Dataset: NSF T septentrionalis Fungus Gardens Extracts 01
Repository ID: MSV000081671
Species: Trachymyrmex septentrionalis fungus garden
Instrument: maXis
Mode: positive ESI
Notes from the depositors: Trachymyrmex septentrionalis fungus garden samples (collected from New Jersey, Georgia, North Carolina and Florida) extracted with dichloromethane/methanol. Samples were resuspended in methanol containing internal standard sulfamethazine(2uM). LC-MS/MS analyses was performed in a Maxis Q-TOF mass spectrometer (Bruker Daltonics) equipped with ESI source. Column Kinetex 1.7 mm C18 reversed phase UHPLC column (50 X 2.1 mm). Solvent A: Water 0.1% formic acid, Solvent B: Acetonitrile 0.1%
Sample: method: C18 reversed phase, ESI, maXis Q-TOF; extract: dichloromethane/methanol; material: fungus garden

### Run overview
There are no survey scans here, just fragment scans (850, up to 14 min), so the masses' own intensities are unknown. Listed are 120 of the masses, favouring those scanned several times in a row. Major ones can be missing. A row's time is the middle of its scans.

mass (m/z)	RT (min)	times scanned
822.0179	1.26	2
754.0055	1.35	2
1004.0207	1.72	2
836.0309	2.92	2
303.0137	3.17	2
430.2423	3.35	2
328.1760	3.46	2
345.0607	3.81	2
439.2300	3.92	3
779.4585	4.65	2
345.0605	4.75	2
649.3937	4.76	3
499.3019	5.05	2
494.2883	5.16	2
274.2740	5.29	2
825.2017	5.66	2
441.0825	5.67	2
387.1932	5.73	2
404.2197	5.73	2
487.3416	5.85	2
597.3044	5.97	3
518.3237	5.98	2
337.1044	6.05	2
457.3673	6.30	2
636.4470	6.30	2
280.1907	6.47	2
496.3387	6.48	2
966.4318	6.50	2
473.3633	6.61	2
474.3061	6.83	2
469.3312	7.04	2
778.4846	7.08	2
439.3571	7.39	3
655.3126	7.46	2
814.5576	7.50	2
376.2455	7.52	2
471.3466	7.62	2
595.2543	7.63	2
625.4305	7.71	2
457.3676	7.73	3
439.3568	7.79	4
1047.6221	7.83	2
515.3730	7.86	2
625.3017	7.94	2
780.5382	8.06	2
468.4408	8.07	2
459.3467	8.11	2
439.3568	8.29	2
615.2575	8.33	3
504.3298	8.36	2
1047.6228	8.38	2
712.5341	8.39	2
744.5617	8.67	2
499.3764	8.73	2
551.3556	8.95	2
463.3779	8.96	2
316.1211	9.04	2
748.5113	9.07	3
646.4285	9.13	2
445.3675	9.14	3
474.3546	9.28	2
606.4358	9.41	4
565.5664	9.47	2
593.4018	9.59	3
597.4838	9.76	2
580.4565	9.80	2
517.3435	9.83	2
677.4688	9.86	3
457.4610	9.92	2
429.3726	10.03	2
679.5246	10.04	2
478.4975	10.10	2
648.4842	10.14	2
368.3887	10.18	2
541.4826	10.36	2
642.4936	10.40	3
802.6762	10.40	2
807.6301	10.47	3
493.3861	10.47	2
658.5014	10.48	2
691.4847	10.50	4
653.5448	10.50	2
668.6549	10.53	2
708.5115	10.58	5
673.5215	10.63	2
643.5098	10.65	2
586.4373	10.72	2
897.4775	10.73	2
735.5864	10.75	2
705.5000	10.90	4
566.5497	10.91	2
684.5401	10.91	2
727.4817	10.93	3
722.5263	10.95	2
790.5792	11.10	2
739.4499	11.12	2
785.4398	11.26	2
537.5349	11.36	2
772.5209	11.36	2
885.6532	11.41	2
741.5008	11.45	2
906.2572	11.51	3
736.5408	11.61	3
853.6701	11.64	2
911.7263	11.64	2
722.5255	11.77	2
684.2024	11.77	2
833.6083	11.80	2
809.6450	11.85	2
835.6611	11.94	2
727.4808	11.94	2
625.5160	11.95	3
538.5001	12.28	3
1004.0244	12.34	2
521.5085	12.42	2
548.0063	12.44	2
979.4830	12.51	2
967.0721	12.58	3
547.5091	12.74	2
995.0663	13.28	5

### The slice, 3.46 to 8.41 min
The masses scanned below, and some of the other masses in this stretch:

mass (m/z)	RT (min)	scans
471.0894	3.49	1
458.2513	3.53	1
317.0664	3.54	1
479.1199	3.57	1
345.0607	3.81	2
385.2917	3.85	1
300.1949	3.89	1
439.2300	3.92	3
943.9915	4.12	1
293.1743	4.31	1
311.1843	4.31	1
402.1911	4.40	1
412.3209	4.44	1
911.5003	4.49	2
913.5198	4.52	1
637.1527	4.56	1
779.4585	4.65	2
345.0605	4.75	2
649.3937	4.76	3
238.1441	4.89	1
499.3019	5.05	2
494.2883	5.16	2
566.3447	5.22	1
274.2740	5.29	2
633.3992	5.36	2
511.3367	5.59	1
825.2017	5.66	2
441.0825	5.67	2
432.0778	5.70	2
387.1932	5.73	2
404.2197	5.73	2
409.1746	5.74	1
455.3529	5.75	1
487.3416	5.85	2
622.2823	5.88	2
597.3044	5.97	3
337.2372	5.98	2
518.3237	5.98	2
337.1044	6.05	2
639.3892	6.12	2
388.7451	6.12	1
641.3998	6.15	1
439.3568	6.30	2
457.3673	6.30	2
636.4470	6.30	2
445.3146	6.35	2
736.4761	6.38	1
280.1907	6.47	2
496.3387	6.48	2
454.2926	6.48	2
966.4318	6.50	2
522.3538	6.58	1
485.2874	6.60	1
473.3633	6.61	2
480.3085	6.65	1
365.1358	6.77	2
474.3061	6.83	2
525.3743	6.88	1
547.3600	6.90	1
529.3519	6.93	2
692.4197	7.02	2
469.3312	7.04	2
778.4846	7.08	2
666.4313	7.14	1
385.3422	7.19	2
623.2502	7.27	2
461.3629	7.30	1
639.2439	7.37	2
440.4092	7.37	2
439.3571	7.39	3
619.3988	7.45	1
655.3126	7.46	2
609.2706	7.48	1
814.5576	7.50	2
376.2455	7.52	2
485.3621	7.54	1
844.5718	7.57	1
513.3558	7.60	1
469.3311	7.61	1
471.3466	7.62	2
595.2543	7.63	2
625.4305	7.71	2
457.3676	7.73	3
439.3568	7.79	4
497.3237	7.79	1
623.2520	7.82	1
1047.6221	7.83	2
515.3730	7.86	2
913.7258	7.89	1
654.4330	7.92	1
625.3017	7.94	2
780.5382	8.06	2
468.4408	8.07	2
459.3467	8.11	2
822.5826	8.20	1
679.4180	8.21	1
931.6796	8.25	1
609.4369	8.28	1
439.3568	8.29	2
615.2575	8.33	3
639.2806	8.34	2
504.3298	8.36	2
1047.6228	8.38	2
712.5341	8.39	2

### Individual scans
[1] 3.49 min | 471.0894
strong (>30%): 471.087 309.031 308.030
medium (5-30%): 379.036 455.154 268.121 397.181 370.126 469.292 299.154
Ion formula C21H20NaO11+; adduct and structure open. Much of the strong signal is not assigned to this ion.

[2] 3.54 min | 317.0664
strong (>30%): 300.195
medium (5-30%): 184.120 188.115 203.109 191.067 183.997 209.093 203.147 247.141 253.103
Tentative composition C16H13O7+. May be an in-source fragment. Much of the strong signal is not assigned to this ion.

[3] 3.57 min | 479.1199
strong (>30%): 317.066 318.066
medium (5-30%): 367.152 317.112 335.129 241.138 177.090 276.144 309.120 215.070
Tentative composition C22H23O12+. This scan alone may not settle the call.
Peaks: 317.066 C16H13O7+ | 215.070 C13H11O3+ | 177.090 C11H13O2+

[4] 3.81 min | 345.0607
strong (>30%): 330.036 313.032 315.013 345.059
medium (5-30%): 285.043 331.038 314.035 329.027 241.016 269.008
Tentative composition C17H13O8+. This scan alone may not settle the call.
Peaks: 345.059 C17H13O8+ (precursor) | 330.036 C16H10O8+• | 329.027 C16H9O8+ (CH4 lost)

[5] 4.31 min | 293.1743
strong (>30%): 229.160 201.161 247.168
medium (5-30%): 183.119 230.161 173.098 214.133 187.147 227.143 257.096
Ion formula C17H25O4+; adduct and structure open. Much of the strong signal is not assigned to this ion.

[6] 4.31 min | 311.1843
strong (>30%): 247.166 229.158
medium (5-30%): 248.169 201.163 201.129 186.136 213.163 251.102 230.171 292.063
Tentative composition C17H27O5+. Much of the strong signal is not assigned to this ion.

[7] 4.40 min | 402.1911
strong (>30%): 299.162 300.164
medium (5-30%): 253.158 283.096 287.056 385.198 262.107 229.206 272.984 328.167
Ion C22H28NO6+, likely [M+H]+ of C22H27NO6; structure open. Much of the strong signal is not assigned to this ion.

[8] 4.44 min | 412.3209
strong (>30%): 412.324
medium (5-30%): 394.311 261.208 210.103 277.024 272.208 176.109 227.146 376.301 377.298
Mass differences fit H2O to 394.311, 2 H2O to 376.301. Tentative formulas, best first: C27H42NO2+, score 0.35. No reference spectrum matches.

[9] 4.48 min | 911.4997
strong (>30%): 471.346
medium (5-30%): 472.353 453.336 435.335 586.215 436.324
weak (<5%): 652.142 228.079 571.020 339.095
Tentative composition C47H75O17+.
Chance of each structure: Medicago-saponin P(2), CC1OC(OC2C(OC3CCC4(C)C(CCC5(C)C4CC=C4C6CC(C)(C)CCC6(C(=O)OC6OC(CO)C(O)C(O)C6O)C(O)CC45C)C3(C)CO)OCC(O)C2O)C(O)C(O)C1O as [M+H-H2O]+: 9% | ardisiamamilloside H, CC1OC(OC2C(OC3COC(OC4CCC5(C)C(CCC6(C)C5CCC57OCC8(CCC(C)(C=O)CC85)C(=O)CC67C)C4(C)C)C(O)C3O)OC(CO)C(O)C2O)C(O)C(O)C1O as [M+H]+: 8% | something else: 83%
Peaks: 472.353 C30H48O4+• | 471.346 C30H47O4+ | 453.336 C30H45O3+

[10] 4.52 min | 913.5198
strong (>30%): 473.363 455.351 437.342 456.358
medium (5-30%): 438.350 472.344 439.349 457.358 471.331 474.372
Tentative composition C47H77O17+. This scan alone may not settle the call.
Chance of each structure for C47H76O17 [M+H]+: CC1OC(OC(=O)C23CCC(C)(C)CC2C2=CCC4C5(C)CCC(OC6OC(CO)C(OC7OCC(O)C(O)C7O)C(O)C6O)C(C)(CO)C5CCC4(C)C2(C)CC3)C(O)C(O)C1O: 7% | Cyclamiretin a, CC1OC(OC2C(OC3COC(OC4CCC5(C)C(CCC6(C)C5CCC57OCC8(CCC(C)(C=O)CC85)C(O)CC67C)C4(C)C)C(O)C3O)OC(CO)C(O)C2O)C(O)C(O)C1O: 5% | something else: 88%
Peaks: 474.372 C30H50O4+• | 473.363 C30H49O4+ | 471.331 C26H47O7+ | 456.358 C30H48O3+• | 455.351 C30H47O3+ | 438.350 C30H46O2+• | 437.342 C30H45O2+

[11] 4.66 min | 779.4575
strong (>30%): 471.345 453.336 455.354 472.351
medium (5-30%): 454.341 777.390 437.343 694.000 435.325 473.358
Ion formula C42H67O13+; adduct and structure open.
Peaks: 471.345 C30H47O4+ | 455.354 C30H47O3+ | 453.336 C30H45O3+ | 435.325 C30H43O2+

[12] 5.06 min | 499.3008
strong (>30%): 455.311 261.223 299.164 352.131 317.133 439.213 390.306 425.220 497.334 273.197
Tentative composition C28H44NaO6+. This scan alone may not settle the call.

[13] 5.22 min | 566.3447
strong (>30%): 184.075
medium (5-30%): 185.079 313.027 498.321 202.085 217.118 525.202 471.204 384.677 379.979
Tentative composition C27H53NO9P+. This scan alone may not settle the call.

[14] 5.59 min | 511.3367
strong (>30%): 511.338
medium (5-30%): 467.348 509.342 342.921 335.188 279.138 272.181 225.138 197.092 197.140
Tentative composition C30H48NaO5+. This scan alone may not settle the call.

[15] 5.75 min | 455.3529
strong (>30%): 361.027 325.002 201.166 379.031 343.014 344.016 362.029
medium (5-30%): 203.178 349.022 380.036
Tentative composition C30H47O3+. This scan alone may not settle the call. Much of the strong signal is not assigned to this ion.

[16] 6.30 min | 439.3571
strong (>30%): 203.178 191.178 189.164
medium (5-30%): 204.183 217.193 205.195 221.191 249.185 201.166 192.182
Ion formula C30H47O2+; adduct and structure open.
Peaks: 249.185 C16H25O2+ | 205.195 C15H25+ | 203.178 C15H23+ | 191.178 C14H23+ | 189.164 C14H21+

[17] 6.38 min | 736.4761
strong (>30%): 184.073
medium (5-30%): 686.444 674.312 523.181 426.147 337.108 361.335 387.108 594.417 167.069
Tentative formulas, best first: C44H66NO8+, score 0.16. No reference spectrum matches.

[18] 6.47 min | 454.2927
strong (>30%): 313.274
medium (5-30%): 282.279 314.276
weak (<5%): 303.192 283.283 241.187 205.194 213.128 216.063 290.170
[M+H]+ of LPE 16:0, C21H44NO7P (rule-based lipid annotation).
Peaks: 313.274 C19H37O3+ | 282.279 C18H36NO+

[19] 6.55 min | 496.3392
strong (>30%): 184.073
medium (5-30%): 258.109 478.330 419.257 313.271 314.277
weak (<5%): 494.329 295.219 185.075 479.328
Ion formula C24H51NO7P+; adduct and structure open.
Peaks: 478.330 C24H49NO6P+ (H2O lost) | 419.257 C21H40O6P+ | 184.073 C5H15NO4P+

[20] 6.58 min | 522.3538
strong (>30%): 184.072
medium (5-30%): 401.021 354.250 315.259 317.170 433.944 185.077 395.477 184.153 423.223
Ion formula C26H53NO7P+; adduct and structure open. Class: Glycerophospholipids.
Peaks: 184.072 C5H15NO4P+

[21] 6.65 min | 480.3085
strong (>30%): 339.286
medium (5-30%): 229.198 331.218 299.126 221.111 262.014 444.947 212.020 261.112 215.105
Tentative composition C23H47NO7P+.

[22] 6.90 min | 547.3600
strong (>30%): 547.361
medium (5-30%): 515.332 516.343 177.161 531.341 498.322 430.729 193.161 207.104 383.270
Tentative composition C30H52NaO7+.

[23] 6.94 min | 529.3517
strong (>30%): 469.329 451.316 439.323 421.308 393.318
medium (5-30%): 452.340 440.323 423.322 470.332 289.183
Ion formula C32H49O6+; adduct and structure open. This scan alone may not settle the call.

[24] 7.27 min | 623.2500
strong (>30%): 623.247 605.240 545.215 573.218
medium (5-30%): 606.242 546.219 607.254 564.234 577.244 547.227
Ion C35H35N4O7+, likely [M+H]+ of C35H34N4O7; structure open.
Peaks: 623.247 C35H35N4O7+ (precursor) | 605.240 C35H33N4O6+ (H2O lost) | 577.244 C34H33N4O5+ (CH2O2 lost) | 564.234 C33H32N4O5+• | 545.215 C30H31N3O7+•

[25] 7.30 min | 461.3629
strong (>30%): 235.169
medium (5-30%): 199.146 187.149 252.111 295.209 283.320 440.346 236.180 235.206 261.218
Tentative composition C29H49O4+.

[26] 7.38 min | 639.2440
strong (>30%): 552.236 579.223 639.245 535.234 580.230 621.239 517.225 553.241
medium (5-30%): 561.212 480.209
Ion C35H35N4O8+, likely [M+H]+ of C35H34N4O8; structure open.
Peaks: 639.245 C35H35N4O8+ (precursor) | 579.223 C33H31N4O6+ (C2H4O2 lost) | 561.212 C33H29N4O5+ (C2H6O3 lost) | 480.209 C33H26N3O+

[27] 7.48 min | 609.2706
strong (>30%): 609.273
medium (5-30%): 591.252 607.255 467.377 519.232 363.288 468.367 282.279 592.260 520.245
Tentative composition C35H37N4O6+.

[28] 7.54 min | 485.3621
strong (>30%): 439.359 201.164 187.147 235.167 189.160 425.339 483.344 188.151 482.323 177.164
Ion formula C31H49O4+; adduct and structure open.

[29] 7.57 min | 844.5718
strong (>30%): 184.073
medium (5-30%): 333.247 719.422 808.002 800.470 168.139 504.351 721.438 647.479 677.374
Tentative composition C45H83NO11P+. This scan alone may not settle the call.
Peaks: 647.479 C39H68O5P+ | 504.351 C26H50NO8+ | 184.073 C5H15NO4P+ | 168.139 C10H18NO+

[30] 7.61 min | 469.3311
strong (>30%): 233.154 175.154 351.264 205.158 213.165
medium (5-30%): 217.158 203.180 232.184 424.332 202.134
Ion formula C30H45O4+; adduct and structure open.

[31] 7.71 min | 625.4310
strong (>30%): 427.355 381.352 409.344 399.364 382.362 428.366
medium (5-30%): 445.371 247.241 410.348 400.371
Ion C35H61O9+, likely [M+H]+ of C35H60O9; structure open.
Peaks: 428.366 C29H48O2+• | 427.355 C29H47O2+ | 400.371 C28H48O+• | 381.352 C28H45+ | 247.241 C18H31+

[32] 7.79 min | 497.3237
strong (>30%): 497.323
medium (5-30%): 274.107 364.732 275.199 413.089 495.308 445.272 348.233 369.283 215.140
Tentative composition C29H46NaO5+. This ion alone may not settle the call.

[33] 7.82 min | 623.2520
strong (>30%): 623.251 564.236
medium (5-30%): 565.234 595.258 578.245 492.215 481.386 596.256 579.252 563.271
Tentative composition C35H35N4O7+. This scan alone may not settle the call.

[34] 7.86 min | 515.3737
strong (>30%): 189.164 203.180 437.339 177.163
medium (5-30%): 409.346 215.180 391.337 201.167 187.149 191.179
Ion C32H51O5+, likely [M+H]+ of C32H50O5; structure open.
Peaks: 437.339 C30H45O2+ (C2H6O3 lost) | 409.346 C29H45O+ | 391.337 C29H43+ | 215.180 C16H23+ | 203.180 C15H23+ | 191.179 C14H23+ | 189.164 C14H21+ | 177.163 C13H21+

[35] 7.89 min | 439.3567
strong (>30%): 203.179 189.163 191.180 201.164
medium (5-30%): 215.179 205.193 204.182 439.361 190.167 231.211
Ion formula C30H47O2+; adduct and structure open.
Peaks: 439.361 C30H47O2+ (precursor) | 231.211 C17H27+ | 215.179 C16H23+ | 203.179 C15H23+ | 201.164 C15H21+ | 191.180 C14H23+ | 189.163 C14H21+

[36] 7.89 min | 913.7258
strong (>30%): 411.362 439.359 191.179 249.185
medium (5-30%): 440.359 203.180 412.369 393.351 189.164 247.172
Ion formula C60H97O6+; adduct and structure open.
Peaks: 439.359 C30H47O2+ | 412.369 C29H48O+• | 411.362 C29H47O+ | 393.351 C29H45+ | 249.185 C16H25O2+ | 203.180 C15H23+ | 191.179 C14H23+ | 189.164 C14H21+

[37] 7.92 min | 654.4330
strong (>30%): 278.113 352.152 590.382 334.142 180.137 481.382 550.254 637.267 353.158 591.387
Tentative formulas, best first: C32H65NO10P+, score 0.55. If right, neutral C32H64NO10P, [M+H]+. Under C32H65NO10P+: peaks explained: 590.382 C30H57NO8P+, 481.382 C29H54O3P+, 352.152 C14H27NO7P+, 180.137 C11H18NO+. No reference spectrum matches.

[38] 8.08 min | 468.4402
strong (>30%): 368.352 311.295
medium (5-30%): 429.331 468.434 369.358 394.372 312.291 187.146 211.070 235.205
Ion formula C29H58NO3+; adduct and structure open.
Peaks: 368.352 C23H46NO2+ | 311.295 C20H39O2+ | 235.205 C16H27O+

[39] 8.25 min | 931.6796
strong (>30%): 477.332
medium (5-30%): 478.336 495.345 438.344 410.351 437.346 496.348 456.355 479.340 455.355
Ion formula C60H92NaO6+; adduct and structure open. This ion alone may not settle the call.
Peaks: 477.332 C30H46NaO3+ | 410.351 C27H47NaO+•

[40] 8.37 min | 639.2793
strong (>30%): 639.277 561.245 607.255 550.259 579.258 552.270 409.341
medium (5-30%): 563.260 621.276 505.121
Mass differences fit C2H4O2 to 579.258. No confident formula. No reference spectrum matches.

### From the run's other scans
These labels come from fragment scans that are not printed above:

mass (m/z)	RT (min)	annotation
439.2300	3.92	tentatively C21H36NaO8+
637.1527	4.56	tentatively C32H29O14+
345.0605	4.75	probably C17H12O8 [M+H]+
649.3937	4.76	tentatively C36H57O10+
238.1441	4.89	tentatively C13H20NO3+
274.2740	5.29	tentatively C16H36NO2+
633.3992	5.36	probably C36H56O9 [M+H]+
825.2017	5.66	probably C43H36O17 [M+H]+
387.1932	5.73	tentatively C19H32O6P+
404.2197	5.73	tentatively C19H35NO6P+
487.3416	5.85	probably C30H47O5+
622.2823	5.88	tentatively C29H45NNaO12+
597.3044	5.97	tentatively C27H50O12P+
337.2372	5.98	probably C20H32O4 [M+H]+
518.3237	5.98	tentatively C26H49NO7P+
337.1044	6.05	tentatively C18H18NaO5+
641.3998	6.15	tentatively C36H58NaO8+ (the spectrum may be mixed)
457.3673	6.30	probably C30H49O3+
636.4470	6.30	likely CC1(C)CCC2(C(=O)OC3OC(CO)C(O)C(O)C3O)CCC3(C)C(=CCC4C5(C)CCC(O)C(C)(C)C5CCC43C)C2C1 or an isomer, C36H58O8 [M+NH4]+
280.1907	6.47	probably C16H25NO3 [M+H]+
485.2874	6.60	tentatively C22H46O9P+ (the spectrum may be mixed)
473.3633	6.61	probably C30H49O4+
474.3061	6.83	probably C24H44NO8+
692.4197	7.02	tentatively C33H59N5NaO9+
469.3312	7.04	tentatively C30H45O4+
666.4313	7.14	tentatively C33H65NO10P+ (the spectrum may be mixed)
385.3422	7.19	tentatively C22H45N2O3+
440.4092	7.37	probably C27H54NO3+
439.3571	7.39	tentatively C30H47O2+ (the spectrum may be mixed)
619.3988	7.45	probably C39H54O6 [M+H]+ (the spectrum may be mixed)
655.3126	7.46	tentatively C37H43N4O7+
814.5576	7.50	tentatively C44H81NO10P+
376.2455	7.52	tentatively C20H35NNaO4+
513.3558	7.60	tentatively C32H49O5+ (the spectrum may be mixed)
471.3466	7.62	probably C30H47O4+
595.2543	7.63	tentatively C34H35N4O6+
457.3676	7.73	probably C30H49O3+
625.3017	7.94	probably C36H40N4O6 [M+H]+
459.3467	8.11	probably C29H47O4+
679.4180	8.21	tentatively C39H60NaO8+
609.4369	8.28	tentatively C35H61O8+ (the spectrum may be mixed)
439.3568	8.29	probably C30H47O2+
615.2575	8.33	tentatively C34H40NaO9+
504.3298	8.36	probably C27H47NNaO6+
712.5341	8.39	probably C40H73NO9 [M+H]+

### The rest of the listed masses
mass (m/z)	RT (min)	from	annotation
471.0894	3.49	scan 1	probably C21H20NaO11+ (the spectrum may be mixed)
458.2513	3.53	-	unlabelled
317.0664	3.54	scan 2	tentatively C16H13O7+ (the spectrum may be mixed)
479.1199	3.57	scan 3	tentatively C22H23O12+
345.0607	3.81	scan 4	tentatively C17H13O8+
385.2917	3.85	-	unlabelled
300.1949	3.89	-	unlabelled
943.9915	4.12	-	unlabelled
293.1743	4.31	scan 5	probably C17H25O4+ (the spectrum may be mixed)
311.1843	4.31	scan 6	tentatively C17H27O5+ (the spectrum may be mixed)
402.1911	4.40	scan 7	probably C22H27NO6 [M+H]+ (the spectrum may be mixed)
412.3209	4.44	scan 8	unlabelled
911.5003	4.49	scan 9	tentatively C47H75O17+
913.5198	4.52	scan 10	tentatively C47H77O17+
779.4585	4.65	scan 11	C42H67O13+
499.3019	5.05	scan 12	tentatively C28H44NaO6+
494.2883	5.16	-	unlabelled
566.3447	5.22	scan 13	tentatively C27H53NO9P+
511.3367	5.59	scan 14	tentatively C30H48NaO5+
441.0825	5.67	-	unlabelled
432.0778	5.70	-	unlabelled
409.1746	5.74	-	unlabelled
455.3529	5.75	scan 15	tentatively C30H47O3+ (the spectrum may be mixed)
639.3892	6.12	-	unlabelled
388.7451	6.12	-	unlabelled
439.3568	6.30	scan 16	C30H47O2+
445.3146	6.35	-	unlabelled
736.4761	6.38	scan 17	unlabelled
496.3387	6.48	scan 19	C24H51NO7P+
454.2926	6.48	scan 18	LPE 16:0, C21H44NO7P [M+H]+
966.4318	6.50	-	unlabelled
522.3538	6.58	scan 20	C26H53NO7P+
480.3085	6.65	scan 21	tentatively C23H47NO7P+
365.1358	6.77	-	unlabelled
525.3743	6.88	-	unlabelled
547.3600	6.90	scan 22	tentatively C30H52NaO7+
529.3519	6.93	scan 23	probably C32H49O6+
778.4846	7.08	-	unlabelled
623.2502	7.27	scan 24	probably C35H34N4O7 [M+H]+
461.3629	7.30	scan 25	tentatively C29H49O4+
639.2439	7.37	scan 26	probably C35H34N4O8 [M+H]+
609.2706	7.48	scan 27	tentatively C35H37N4O6+
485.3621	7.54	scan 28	probably C31H49O4+
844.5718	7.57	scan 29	tentatively C45H83NO11P+
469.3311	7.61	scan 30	probably C30H45O4+
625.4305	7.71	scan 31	probably C35H60O9 [M+H]+
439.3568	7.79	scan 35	C30H47O2+
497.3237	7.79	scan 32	tentatively C29H46NaO5+
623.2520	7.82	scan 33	tentatively C35H35N4O7+
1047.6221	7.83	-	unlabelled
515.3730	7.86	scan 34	probably C32H50O5 [M+H]+
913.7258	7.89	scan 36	C60H97O6+
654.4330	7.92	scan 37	unlabelled
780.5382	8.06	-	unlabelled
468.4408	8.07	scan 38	C29H58NO3+
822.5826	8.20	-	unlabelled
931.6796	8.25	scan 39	probably C60H92NaO6+
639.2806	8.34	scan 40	unlabelled
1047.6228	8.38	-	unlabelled